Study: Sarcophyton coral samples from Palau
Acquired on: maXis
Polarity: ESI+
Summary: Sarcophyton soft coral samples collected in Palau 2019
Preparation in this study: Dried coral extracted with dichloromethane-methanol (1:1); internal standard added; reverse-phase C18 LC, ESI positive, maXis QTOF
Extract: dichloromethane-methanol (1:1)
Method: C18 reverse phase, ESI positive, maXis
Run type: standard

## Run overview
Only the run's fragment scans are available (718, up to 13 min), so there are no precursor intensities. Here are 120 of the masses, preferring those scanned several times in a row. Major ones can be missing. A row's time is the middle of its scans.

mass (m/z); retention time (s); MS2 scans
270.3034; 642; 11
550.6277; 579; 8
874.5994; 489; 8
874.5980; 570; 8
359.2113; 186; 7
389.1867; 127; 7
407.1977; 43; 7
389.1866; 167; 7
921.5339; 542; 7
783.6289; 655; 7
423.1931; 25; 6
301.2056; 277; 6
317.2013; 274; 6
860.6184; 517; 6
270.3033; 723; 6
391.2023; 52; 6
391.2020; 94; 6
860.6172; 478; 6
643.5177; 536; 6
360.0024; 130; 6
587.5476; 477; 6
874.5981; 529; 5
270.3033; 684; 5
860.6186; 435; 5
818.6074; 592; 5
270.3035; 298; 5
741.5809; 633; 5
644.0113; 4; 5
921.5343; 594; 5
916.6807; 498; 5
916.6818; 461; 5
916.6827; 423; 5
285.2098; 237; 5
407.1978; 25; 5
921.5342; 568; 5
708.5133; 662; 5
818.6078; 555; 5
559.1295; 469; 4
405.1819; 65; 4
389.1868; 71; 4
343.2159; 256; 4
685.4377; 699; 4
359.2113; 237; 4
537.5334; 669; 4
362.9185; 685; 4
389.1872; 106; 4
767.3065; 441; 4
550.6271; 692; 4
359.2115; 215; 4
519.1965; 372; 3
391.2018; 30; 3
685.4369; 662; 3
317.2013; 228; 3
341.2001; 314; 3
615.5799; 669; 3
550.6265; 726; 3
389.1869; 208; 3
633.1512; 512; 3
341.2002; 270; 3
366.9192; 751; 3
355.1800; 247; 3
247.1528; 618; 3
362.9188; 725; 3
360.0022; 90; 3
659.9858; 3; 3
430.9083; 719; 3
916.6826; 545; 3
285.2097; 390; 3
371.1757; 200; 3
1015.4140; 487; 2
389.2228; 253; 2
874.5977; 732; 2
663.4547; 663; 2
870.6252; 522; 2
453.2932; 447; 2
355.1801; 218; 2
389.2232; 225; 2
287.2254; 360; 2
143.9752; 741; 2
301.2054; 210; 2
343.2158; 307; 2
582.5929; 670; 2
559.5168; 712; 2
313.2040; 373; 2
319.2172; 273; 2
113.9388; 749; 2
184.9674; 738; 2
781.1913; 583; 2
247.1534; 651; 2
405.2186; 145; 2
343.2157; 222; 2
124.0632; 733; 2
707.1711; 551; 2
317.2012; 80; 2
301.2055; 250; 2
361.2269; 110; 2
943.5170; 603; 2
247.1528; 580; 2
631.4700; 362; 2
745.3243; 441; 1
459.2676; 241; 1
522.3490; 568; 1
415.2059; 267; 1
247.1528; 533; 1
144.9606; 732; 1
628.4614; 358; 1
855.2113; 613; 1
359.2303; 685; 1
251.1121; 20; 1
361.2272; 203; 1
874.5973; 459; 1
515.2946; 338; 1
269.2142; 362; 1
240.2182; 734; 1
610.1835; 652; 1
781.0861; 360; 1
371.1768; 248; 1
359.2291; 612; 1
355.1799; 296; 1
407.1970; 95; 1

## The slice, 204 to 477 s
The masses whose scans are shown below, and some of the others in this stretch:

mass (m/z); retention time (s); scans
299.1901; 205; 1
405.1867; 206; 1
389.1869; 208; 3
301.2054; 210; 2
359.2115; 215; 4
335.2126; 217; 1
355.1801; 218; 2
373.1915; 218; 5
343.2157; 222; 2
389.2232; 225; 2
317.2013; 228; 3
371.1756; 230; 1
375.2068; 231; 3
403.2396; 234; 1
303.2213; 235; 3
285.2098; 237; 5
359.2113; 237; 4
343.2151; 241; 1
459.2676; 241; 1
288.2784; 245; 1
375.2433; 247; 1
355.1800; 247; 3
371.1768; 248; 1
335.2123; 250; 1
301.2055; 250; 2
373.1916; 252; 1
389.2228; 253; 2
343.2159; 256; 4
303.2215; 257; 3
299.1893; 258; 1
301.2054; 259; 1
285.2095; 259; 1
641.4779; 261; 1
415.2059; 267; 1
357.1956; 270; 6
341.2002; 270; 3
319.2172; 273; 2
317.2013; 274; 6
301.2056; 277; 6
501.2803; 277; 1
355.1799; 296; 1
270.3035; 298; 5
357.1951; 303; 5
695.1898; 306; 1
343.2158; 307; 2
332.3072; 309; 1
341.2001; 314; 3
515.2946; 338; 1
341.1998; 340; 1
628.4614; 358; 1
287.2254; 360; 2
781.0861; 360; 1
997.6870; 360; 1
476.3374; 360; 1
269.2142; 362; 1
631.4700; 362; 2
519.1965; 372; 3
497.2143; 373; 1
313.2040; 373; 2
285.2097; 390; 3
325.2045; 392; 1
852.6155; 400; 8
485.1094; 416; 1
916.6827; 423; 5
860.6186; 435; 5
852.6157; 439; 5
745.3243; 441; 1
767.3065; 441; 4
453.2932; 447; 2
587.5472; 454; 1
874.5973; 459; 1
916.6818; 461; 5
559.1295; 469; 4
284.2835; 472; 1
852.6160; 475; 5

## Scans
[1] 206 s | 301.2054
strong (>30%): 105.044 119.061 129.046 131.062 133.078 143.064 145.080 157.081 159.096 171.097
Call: No confident formula. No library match.

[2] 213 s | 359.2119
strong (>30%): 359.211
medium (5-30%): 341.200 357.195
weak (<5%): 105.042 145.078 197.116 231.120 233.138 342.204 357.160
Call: Neutral losses: H2O to 341.200. Ranked ion formulas (unconfirmed): C16H31N4O3S+, score 0.08. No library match.

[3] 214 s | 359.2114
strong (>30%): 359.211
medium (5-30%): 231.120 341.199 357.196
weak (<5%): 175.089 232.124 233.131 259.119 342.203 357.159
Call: Tentative composition C22H28N2NaO+. Another ion of the same compound would help confirm this.

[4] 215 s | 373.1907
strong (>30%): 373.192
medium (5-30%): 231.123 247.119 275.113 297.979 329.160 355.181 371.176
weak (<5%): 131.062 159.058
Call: No confident formula. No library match.

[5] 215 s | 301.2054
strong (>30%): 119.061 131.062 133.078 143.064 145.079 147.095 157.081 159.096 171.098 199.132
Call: No confident formula. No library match.

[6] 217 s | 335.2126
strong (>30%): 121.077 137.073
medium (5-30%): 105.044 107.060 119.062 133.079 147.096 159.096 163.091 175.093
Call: Fragments with one fitting formula: 105.044 C6H5N2+. No confident formula. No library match.

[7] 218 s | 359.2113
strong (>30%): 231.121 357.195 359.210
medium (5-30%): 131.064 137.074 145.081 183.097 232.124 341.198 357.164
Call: Ranked ion formulas (unconfirmed): C16H31N4O3S+, score 0.52. Top candidate: [M+H]+ of C16H30N4O3S. Assuming C16H31N4O3S+: assigned product ions: 137.074 C4H13N2OS+, 131.064 C5H11N2S+. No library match.

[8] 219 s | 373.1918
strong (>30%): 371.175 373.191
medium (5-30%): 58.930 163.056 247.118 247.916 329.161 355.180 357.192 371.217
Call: Tentative composition C24H25N2O2+.

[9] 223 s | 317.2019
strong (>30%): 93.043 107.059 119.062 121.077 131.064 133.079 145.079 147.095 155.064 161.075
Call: No confident formula. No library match.

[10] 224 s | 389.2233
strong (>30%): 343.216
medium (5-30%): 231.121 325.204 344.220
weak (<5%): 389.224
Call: Ranked ion formulas (unconfirmed): C25H29N2O2+, score 0.82. Top candidate: [M+H]+ of C25H28N2O2. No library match.

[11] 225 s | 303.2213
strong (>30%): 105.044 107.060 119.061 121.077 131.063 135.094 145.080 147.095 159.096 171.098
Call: No confident formula. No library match.

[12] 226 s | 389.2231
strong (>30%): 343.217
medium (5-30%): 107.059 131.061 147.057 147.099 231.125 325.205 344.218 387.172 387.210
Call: Tentative composition C25H29N2O2+. Estimated probability 0.68.
Fragment ions: 343.217 C24H27N2+ loss of CH2O2; 131.061 C8H7N2+

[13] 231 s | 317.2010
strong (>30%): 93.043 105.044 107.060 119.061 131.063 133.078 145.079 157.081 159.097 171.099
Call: No confident formula. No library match.

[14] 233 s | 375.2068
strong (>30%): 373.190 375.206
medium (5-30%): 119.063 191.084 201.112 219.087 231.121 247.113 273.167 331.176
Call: Ranked ion formulas (unconfirmed): C16H31N4O4S+, score 0.48. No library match.

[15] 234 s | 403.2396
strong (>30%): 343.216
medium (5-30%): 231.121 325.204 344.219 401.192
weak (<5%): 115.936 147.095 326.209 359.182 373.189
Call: Ranked ion formulas (unconfirmed): C26H31N2O2+, score 0.15. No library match.

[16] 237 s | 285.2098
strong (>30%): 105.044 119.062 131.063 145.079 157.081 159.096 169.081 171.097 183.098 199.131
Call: No confident formula. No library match.

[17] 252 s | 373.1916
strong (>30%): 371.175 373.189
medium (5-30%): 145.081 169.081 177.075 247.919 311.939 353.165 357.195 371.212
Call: Tentative composition C24H25N2O2+.

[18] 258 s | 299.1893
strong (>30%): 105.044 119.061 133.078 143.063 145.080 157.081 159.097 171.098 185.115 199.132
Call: No confident formula. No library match.

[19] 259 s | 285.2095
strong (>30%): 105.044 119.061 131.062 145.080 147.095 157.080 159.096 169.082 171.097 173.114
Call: Fragments with one fitting formula: 119.061 C7H7N2+. No confident formula. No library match.

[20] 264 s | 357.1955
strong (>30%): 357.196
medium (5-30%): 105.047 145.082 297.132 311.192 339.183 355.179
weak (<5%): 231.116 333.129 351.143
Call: No confident formula. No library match.

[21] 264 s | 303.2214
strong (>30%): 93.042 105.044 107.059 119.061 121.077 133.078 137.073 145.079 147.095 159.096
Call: No confident formula. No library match.

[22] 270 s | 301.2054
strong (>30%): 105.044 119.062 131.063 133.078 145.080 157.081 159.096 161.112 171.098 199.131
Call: No confident formula. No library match.

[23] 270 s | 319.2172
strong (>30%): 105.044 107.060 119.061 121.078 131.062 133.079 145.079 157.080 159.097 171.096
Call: Fragments with one fitting formula: 105.044 C6H5N2+. No confident formula. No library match.

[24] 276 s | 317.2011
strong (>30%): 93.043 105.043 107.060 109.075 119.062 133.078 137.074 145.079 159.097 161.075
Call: Fragments with one fitting formula: 107.060 C6H7N2+. No confident formula. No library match.

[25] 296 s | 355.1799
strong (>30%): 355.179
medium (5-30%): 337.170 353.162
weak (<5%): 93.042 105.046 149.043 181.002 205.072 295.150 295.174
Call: No confident formula. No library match.

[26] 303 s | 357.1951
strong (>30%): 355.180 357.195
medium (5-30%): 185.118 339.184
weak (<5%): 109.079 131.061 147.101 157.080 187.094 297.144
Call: Neutral losses: H2O to 339.184. Fragments with one fitting formula: 147.101 C7H15O3+. No confident formula. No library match.

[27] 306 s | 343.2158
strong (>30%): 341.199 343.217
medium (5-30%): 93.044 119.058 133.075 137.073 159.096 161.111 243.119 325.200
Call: Fragments with one fitting formula: 93.044 C5H5N2+. No confident formula. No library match.

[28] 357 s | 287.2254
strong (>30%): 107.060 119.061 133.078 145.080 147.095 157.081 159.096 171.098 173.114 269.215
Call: Neutral losses: H2O to 269.215. No confident formula. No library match.

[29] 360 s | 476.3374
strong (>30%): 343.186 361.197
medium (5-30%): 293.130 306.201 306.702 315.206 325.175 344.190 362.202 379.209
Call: No confident formula. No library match.

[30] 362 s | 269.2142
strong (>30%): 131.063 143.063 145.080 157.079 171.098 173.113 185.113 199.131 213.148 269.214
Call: No confident formula. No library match.

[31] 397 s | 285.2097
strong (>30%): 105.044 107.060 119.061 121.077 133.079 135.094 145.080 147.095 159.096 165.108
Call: Fragments with one fitting formula: 121.077 C7H9N2+. No confident formula. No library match.

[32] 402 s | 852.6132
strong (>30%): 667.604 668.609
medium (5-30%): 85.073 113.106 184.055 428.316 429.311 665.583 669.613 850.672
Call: Tentative composition C48H87NO9P+. Estimated probability 0.52.
Fragment ions: 668.609 C41H83NO3P+; 667.604 C45H79O3+; 665.583 C38H82O6P+; 429.311 C24H46O4P+; 428.316 C27H42NO3+

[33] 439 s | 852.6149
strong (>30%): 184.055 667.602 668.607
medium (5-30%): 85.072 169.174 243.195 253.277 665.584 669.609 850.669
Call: Tentative composition C48H87NO9P+.

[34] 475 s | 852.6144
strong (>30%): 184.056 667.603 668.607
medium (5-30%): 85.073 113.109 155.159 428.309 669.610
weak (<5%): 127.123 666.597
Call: Tentative composition C48H87NO9P+. Estimated probability 0.52.
Fragment ions: 667.603 C45H79O3+; 666.597 C41H81NO3P+

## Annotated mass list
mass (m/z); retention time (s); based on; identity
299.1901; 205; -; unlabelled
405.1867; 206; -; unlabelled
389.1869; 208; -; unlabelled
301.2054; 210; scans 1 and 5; unlabelled
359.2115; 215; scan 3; tentatively C22H28N2NaO+
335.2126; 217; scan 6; unlabelled
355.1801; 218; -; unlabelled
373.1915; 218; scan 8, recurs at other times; tentatively C24H25N2O2+ (perhaps background, or a peak's tail)
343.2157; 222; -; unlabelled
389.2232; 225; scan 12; tentatively C25H29N2O2+
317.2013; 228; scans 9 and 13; unlabelled
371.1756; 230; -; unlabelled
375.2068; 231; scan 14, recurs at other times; unlabelled (perhaps background, or a peak's tail)
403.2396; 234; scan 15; unlabelled
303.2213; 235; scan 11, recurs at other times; unlabelled (perhaps background, or a peak's tail)
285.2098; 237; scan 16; unlabelled
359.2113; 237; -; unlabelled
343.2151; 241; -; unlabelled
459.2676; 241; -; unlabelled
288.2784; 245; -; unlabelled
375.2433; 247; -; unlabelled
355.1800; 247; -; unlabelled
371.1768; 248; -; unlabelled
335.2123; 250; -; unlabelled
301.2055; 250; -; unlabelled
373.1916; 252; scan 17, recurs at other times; tentatively C24H25N2O2+ (perhaps background, or a peak's tail)
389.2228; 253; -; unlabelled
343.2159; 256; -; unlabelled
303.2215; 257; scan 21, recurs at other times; unlabelled (perhaps background, or a peak's tail)
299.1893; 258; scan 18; unlabelled
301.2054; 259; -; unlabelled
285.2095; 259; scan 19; unlabelled
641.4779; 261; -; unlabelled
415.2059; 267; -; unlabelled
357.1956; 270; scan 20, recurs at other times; unlabelled (perhaps background, or a peak's tail)
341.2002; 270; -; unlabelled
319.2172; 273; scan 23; unlabelled
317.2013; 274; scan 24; unlabelled
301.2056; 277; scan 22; unlabelled
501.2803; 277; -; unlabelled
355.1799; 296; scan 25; unlabelled
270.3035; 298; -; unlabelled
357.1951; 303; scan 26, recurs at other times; unlabelled (perhaps background, or a peak's tail)
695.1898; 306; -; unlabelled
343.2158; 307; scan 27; unlabelled
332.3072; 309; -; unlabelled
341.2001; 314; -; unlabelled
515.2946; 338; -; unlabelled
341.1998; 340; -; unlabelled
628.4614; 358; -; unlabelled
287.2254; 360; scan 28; unlabelled
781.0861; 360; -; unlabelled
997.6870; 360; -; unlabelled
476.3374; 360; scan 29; unlabelled
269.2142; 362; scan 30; unlabelled
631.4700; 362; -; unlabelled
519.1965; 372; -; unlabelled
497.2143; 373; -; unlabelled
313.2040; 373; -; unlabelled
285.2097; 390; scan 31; unlabelled
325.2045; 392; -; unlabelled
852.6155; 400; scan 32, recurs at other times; tentatively C48H87NO9P+ (perhaps background, or a peak's tail)
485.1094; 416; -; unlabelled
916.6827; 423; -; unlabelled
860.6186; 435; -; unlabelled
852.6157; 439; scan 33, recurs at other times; tentatively C48H87NO9P+ (perhaps background, or a peak's tail)
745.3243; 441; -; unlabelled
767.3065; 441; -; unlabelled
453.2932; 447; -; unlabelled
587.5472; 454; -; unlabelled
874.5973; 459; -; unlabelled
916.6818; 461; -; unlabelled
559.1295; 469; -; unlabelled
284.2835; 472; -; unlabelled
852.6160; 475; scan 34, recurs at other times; tentatively C48H87NO9P+ (perhaps background, or a peak's tail)